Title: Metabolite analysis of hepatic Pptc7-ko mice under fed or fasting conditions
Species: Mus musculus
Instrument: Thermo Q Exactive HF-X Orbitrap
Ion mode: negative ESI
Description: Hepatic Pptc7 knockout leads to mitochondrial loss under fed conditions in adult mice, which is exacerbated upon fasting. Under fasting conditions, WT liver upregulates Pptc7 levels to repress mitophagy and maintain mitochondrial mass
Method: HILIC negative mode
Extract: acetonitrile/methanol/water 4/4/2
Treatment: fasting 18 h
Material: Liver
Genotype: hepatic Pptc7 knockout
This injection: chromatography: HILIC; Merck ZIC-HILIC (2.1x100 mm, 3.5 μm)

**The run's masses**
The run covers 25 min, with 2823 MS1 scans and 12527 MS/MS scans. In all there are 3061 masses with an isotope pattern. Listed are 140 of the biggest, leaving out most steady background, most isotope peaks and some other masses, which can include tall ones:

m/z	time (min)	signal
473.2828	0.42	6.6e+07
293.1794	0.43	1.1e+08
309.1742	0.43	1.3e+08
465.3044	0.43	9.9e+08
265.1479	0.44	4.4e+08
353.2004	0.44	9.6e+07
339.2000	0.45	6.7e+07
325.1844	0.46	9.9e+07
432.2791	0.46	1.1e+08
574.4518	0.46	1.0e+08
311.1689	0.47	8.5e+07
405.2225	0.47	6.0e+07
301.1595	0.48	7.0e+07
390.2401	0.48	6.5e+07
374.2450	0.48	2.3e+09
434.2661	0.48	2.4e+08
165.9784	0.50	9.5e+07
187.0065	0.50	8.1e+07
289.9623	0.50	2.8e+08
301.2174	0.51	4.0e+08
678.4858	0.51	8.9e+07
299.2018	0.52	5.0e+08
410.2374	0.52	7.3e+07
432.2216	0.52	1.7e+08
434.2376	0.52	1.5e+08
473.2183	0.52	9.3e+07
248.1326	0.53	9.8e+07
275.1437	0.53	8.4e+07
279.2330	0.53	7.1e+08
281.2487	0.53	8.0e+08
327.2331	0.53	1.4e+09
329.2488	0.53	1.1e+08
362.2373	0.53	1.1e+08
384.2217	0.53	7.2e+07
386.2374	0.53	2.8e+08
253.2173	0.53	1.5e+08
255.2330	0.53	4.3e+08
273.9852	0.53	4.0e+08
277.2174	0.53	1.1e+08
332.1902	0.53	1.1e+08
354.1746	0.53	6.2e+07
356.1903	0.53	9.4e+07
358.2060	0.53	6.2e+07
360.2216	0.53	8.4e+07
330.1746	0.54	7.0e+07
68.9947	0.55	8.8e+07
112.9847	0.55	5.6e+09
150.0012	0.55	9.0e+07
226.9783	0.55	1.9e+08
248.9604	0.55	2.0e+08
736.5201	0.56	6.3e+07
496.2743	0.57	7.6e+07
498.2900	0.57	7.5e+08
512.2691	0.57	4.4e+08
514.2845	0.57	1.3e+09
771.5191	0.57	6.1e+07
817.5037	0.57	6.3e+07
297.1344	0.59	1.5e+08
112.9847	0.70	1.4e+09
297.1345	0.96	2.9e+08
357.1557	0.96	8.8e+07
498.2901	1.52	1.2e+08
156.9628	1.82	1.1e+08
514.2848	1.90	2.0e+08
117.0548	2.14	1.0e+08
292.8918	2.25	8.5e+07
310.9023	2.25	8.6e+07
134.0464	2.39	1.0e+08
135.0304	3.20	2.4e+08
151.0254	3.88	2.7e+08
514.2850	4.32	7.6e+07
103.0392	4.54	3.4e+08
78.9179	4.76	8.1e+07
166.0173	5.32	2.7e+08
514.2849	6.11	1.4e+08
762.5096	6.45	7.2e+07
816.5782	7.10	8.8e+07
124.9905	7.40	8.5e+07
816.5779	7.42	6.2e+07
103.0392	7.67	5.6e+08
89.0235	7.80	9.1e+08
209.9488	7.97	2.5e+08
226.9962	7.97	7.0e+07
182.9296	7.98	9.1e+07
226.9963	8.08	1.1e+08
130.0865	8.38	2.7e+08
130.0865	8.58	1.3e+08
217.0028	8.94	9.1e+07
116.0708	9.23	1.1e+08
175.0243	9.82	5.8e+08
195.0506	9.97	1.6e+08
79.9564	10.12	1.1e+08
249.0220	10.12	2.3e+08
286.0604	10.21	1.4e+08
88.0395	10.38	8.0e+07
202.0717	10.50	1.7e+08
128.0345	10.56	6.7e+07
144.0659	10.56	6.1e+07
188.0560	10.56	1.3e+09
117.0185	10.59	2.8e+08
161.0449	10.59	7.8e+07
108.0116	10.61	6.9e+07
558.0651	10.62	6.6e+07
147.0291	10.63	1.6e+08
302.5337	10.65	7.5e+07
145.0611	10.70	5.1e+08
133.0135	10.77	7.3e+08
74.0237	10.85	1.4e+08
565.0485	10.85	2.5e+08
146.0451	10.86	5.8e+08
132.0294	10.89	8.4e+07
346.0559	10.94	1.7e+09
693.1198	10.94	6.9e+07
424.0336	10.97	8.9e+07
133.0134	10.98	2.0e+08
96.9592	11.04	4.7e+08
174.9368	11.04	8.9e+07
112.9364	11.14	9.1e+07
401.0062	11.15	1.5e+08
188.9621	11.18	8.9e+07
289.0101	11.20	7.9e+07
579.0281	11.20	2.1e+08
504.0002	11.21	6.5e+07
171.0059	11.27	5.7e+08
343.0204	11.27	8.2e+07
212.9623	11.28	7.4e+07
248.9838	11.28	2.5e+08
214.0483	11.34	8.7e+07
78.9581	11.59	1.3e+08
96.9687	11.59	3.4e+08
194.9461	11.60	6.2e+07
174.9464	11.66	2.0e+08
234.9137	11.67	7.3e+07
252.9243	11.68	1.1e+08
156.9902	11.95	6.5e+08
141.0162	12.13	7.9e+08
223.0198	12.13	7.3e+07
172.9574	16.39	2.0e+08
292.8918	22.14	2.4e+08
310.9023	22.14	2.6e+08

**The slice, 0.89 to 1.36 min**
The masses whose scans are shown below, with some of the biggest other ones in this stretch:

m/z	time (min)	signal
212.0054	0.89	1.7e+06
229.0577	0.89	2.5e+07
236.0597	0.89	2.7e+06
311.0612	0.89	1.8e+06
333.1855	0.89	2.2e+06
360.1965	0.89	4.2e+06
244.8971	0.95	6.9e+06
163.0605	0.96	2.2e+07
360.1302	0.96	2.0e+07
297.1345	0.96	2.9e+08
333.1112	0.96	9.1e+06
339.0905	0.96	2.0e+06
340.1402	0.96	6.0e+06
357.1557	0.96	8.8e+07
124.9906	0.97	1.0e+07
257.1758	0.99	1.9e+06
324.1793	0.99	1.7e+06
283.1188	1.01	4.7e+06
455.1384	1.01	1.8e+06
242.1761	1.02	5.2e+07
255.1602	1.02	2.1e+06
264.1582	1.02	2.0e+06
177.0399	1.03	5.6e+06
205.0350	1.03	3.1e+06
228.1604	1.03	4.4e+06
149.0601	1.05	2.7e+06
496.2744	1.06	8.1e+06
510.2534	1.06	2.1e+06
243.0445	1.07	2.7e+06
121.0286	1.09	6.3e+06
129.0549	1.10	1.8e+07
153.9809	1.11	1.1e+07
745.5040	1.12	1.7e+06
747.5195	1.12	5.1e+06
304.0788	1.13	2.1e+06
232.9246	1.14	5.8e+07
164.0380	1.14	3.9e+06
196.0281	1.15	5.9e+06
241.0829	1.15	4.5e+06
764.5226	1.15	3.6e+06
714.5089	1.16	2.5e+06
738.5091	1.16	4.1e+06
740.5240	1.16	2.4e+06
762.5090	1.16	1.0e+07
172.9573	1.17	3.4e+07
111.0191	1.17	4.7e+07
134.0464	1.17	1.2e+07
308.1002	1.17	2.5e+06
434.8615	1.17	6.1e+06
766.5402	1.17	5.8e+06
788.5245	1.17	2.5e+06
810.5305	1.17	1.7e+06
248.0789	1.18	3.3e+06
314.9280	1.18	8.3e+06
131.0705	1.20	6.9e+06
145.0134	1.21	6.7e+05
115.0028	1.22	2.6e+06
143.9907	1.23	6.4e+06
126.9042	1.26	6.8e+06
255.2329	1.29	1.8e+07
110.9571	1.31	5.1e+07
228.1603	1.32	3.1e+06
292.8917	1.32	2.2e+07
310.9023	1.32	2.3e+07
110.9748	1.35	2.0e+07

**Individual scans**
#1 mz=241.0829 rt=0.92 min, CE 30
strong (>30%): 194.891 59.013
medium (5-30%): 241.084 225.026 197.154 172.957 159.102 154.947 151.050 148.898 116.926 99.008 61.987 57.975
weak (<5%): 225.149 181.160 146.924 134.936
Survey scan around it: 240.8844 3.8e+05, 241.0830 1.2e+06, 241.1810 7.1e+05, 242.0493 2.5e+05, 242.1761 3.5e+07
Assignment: The ion is C10H13N2O5-. The spectrum may be mixed.

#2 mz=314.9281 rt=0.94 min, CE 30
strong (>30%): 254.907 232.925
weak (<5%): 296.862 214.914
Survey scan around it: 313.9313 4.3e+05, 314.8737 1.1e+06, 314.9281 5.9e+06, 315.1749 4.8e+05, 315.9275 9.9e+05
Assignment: Likely inorganic or metal-containing ion.

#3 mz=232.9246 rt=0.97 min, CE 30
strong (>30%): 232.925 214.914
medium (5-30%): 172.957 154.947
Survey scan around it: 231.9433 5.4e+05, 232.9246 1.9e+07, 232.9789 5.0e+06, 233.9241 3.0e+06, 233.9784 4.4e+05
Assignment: Likely inorganic or metal-containing ion.

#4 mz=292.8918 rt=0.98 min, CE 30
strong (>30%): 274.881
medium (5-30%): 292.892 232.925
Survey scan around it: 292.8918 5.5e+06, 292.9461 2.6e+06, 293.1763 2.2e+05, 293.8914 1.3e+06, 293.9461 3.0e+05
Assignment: Likely inorganic or metal-containing ion. A better scan would help confirm this.

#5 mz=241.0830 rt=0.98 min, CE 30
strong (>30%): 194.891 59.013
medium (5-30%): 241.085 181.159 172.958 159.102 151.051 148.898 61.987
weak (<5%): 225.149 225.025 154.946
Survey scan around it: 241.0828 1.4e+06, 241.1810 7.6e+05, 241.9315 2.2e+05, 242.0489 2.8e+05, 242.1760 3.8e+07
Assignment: [M-H]- of C10H14N2O5; best candidate, uncertain: Thymidine, Cc1cn(C2CC(O)C(CO)O2)c(=O)[nH]c1=O.
Structure candidates for C10H14N2O5 [M-H]-, most likely first:
- Thymidine, Cc1cn(C2CC(O)C(CO)O2)c(=O)[nH]c1=O (0.60)
- COc1ccn(C2CC(O)C(CO)O2)c(=O)n1 (0.03)
- other (0.37)
Assigned peaks:
- 59.013 = C2H3O2- loss of C8H10N2O3
- 151.051 = C7H7N2O2- loss of C3H6O3
- 241.085 = C10H13N2O5- (precursor)

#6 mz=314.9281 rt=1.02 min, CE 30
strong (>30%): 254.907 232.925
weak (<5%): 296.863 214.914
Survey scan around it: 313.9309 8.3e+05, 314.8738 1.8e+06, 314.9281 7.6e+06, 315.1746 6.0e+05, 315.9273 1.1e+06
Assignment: Likely inorganic or metal-containing ion.

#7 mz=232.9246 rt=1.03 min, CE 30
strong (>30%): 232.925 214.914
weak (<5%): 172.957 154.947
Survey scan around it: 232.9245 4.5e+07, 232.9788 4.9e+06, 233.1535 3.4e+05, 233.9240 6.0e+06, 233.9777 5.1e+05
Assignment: Likely inorganic or metal-containing ion.

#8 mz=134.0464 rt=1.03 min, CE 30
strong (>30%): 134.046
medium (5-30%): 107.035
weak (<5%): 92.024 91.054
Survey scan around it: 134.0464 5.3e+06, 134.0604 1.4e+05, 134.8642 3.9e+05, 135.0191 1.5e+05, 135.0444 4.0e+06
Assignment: Likely Adenine, Nc1nc[nH]c2ncnc1-2 (C5H5N5, [M-H]-).
Structure candidates for C5H5N5 [M-H]-, most likely first:
- Adenine, Nc1nc[nH]c2ncnc1-2 (0.74)
- 1,6-dihydroimidazo[4,5-e][1,2,4]triazepine, C1=NNC=Nc2nc[nH]c21 (0.07)
- 2-Aminopurine, Nc1ncc2[nH]cnc2n1 (0.05)
- 3H-imidazo[4,5-b]pyrazin-5-amine, Nc1cnc2nc[nH]c2n1 (0.05)
- other (0.09)
Assigned peaks:
- 92.024 = C4H2N3- loss of CH2N2
- 107.035 = C4H3N4- loss of HCN
- 134.046 = C5H4N5- (precursor)

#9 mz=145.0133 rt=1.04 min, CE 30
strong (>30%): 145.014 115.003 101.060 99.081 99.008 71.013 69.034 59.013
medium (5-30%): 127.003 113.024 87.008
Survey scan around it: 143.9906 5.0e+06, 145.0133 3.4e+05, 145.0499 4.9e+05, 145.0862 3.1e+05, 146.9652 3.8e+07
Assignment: The ion is C5H5O5-. The spectrum may be mixed.
Assigned peaks:
- 59.013 = C2H3O2- loss of C3H2O3
- 71.013 = C3H3O2- loss of C2H2O3
- 87.008 = C3H3O3- loss of C2H2O2
- 99.008 = C4H3O3- loss of CH2O2
- 115.003 = C4H3O4- loss of CH2O
- 127.003 = C5H3O4- loss of H2O
- 145.014 = C5H5O5- (precursor)

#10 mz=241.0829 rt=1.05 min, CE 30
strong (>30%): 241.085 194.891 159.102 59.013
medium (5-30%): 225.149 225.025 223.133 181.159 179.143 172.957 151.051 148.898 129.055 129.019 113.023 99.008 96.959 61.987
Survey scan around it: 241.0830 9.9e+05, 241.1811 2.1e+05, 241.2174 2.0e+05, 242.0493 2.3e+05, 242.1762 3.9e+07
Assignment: The ion is C10H13N2O5-.
Assigned peaks:
- 59.013 = C2H3O2- loss of C8H10N2O3
- 99.008 = C4H3O3- loss of C6H10N2O2
- 113.023 = C5H5O3- loss of C5H8N2O2
- 129.019 = C5H5O4- loss of C5H8N2O
- 129.055 = C6H9O3- loss of C4H4N2O2
- 151.051 = C7H7N2O2- loss of C3H6O3
- 241.085 = C10H13N2O5- (precursor)

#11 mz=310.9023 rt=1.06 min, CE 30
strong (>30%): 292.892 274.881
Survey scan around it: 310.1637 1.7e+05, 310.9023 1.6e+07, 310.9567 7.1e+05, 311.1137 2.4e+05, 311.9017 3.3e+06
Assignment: Likely inorganic or metal-containing ion. A better scan would help confirm this.

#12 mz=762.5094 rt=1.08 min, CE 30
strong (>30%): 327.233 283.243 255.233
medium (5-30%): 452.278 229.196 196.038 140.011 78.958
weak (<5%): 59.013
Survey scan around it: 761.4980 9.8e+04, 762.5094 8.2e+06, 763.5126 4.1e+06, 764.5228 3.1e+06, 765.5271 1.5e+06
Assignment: Lipid: PE 16:0_22:6 (C43H74NO8P, [M-H]-).
Assigned peaks:
- 59.013 = C2H3O2-
- 78.958 = O3P-
- 140.011 = C2H7NO4P-
- 196.038 = C5H11NO5P-
- 229.196 = C17H25-
- 255.233 = C16H31O2-
- 283.243 = C21H31-
- 327.233 = C22H31O2-

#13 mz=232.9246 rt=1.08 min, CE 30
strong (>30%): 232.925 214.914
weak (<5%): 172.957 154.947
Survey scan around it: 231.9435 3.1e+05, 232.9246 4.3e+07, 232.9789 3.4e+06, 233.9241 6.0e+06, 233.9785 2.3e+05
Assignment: Likely inorganic or metal-containing ion.

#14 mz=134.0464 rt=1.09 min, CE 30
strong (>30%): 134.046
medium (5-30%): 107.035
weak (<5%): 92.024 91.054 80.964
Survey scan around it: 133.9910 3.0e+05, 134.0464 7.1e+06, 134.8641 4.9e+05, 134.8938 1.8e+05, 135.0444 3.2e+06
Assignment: Ion C5H4N5-, likely [M-H]- of C5H5N5; structure open. A better scan would help confirm this.
Structure candidates for C5H5N5 [M-H]-, most likely first:
- Adenine, Nc1nc[nH]c2ncnc1-2 (0.19)
- other (0.81)
Assigned peaks:
- 92.024 = C4H2N3- loss of CH2N2
- 107.035 = C4H3N4- loss of HCN
- 134.046 = C5H4N5- (precursor)

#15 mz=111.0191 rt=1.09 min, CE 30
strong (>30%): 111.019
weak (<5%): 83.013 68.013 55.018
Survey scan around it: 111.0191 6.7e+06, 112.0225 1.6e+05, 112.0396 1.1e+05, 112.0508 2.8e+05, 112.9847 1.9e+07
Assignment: Likely inorganic or metal-containing ion. A better scan would help confirm this.

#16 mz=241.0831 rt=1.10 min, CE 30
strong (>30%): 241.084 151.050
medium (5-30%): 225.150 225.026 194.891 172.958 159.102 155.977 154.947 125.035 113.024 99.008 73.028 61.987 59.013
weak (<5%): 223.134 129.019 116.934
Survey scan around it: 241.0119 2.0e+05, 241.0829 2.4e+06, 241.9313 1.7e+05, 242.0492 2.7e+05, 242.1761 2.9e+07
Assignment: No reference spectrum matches. No confident formula.

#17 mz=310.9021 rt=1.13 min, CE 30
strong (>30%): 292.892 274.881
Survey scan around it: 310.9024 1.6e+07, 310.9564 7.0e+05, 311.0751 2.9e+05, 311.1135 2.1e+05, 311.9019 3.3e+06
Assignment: Likely inorganic or metal-containing ion. A better scan would help confirm this.

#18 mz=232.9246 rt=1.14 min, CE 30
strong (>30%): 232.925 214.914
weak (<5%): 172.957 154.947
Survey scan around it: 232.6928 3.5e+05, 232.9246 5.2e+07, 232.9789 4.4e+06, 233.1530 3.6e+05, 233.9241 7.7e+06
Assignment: Likely inorganic or metal-containing ion.

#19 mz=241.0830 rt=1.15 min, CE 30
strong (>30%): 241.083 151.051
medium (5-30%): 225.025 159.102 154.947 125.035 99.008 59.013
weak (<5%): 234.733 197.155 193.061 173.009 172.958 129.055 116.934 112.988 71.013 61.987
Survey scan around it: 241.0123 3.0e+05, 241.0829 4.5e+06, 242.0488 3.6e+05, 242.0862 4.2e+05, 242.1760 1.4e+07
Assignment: [M-H]- of C10H14N2O5; best candidate, uncertain: Thymidine, Cc1cn(C2CC(O)C(CO)O2)c(=O)[nH]c1=O. Class: Pyrimidine nucleosides.
Structure candidates for C10H14N2O5 [M-H]-, most likely first:
- Thymidine, Cc1cn(C2CC(O)C(CO)O2)c(=O)[nH]c1=O (0.68)
- other (0.32)
Assigned peaks:
- 59.013 = C2H3O2- loss of C8H10N2O3
- 71.013 = C3H3O2- loss of C7H10N2O3
- 99.008 = C4H3O3- loss of C6H10N2O2
- 112.988 = C4HO4- loss of C6H12N2O
- 125.035 = C5H5N2O2- loss of C5H8O3
- 129.055 = C6H9O3- loss of C4H4N2O2
- 151.051 = C7H7N2O2- loss of C3H6O3
- 193.061 = C9H9N2O3- loss of CH4O2
- 241.083 = C10H13N2O5- (precursor)

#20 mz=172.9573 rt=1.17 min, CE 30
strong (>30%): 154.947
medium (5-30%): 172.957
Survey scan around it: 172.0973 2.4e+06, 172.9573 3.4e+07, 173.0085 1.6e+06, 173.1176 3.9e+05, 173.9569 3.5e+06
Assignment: Likely inorganic or metal-containing ion.

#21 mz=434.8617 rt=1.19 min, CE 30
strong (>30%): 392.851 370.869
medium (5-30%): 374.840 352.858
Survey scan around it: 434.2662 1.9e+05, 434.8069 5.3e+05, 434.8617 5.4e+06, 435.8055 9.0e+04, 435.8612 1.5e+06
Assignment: Likely inorganic or metal-containing ion.

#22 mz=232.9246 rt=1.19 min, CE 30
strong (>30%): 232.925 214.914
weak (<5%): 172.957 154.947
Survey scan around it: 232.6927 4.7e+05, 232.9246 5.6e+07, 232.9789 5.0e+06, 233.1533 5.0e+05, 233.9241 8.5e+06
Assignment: Likely inorganic or metal-containing ion.

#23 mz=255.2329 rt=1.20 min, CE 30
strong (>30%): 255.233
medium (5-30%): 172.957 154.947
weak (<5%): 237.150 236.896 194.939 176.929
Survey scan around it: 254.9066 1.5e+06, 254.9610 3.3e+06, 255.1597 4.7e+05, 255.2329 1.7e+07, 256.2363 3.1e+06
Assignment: Ion C16H31O2-, likely [M-H]- of C16H32O2; structure open.

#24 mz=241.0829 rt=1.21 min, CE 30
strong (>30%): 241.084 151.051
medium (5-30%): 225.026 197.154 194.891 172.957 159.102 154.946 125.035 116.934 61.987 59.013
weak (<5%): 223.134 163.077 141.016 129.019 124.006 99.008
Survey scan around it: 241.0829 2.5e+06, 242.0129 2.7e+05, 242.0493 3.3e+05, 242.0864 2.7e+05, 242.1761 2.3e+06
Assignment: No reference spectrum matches. No confident formula.

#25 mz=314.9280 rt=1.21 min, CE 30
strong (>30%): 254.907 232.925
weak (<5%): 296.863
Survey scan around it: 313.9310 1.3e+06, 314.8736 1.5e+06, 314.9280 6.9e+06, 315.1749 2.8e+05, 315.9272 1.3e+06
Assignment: Likely inorganic or metal-containing ion.

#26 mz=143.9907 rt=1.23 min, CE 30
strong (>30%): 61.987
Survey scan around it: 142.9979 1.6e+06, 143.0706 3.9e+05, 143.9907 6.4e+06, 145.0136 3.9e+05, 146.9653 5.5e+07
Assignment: Likely salt cluster ion: C2H3NO5Na-. A better scan would help confirm this.

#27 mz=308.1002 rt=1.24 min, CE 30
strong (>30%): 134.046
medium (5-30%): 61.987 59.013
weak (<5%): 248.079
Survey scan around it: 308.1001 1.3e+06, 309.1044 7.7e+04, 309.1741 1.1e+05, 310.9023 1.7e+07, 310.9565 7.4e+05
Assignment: Ion C12H14N5O5-, likely [M-H]- of C12H15N5O5; structure open.
Structure candidates for C12H15N5O5 [M-H]-, most likely first:
- CC(=O)OCC1OC(n2cnc3c(N)ncnc32)C(O)C1O (0.37)
- CC(=O)OC1C(CO)OC(n2cnc3c(N)ncnc32)C1O (0.07)
- CC(=O)OC1C(O)C(CO)OC1n1cnc2c(N)ncnc21 (0.05)
- other (0.51)
Assigned peaks:
- 59.013 = C2H3O2-
- 134.046 = C5H4N5- loss of C7H10O5

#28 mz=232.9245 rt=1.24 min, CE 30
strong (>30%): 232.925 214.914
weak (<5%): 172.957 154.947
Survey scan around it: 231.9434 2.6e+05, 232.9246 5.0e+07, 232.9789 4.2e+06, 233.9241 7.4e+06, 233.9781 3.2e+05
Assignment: Likely inorganic or metal-containing ion.

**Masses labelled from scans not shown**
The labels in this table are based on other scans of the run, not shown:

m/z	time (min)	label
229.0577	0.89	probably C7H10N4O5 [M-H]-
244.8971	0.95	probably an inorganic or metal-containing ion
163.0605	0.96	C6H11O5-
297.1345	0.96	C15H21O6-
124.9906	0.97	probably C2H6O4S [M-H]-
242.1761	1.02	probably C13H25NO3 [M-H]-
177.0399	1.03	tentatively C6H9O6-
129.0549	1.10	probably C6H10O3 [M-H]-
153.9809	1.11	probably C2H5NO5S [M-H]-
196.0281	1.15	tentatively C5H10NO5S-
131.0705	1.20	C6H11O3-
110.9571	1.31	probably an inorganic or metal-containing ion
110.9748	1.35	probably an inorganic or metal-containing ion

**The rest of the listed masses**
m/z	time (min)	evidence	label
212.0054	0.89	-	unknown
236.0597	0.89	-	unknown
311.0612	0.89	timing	probably [M-H+CH3COONa]- of the molecule that gives 229.0577 (C7H10N4O5)
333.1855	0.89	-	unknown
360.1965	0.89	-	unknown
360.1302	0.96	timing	probably [M+NO3]- of the molecule that gives 297.1345 (C15H22O6)
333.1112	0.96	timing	probably [M+Cl]- of the molecule that gives 297.1345 (C15H22O6)
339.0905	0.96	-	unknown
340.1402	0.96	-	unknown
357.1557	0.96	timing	probably [M+CH3COO]- of the molecule that gives 297.1345 (C15H22O6)
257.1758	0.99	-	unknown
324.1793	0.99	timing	probably [M-H+CH3COONa]- of the molecule that gives 242.1761 (C13H25NO3)
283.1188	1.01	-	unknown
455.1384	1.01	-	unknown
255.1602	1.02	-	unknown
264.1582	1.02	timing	probably [M+Na-2H]- of the molecule that gives 242.1761 (C13H25NO3)
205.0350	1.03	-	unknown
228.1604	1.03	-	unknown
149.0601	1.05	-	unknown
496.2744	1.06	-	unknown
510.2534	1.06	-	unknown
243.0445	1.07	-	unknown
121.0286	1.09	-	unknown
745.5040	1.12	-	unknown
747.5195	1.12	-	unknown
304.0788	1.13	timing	probably [M+NO3]- of the molecule that gives 241.0829 (tentatively Thymidine)
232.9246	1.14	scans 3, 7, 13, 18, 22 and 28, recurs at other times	probably an inorganic or metal-containing ion (perhaps background, or a peak's tail)
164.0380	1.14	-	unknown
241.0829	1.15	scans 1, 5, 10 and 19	tentatively Thymidine, C10H14N2O5 [M-H]-
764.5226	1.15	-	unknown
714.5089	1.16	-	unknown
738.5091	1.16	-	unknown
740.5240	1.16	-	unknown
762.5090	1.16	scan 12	PE 16:0_22:6, C43H74NO8P [M-H]-
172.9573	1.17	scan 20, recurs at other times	probably an inorganic or metal-containing ion (perhaps background, or a peak's tail)
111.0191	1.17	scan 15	probably an inorganic or metal-containing ion
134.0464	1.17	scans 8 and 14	likely Adenine, C5H5N5 [M-H]-
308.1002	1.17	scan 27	probably C12H15N5O5 [M-H]-
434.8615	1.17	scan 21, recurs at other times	probably an inorganic or metal-containing ion (perhaps background, or a peak's tail)
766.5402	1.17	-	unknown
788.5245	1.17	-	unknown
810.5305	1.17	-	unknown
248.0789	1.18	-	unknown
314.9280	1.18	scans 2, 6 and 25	probably an inorganic or metal-containing ion
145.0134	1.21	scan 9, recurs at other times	C5H5O5- (the spectrum may be mixed) (perhaps background, or a peak's tail)
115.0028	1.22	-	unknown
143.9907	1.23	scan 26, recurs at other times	probably a salt cluster ion (perhaps background, or a peak's tail)
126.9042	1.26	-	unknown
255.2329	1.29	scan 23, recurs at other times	probably C16H32O2 [M-H]- (perhaps background, or a peak's tail)
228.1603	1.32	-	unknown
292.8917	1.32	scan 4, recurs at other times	probably an inorganic or metal-containing ion (perhaps background, or a peak's tail)
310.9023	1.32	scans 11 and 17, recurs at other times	probably an inorganic or metal-containing ion (perhaps background, or a peak's tail)

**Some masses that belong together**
- At 0.89 min, 2 masses probably come from one molecule, C7H10N4O5: 229.0577 [M-H]- and 311.0612 [M-H+CH3COONa]-.
- At 0.96 min, 4 masses probably come from one molecule, C15H22O6: 297.1345 [M-H]-, 357.1557 [M+CH3COO]-, 333.1112 [M+Cl]- and 360.1302 [M+NO3]-.
- At 1.02 min, 3 masses probably come from one molecule, C13H25NO3: 242.1761 [M-H]-, 264.1582 [M+Na-2H]- and 324.1793 [M-H+CH3COONa]-.
- At 1.15 min, 2 masses probably come from one molecule, tentatively Thymidine (C10H14N2O5): 241.0829 [M-H]- and 304.0788 [M+NO3]-.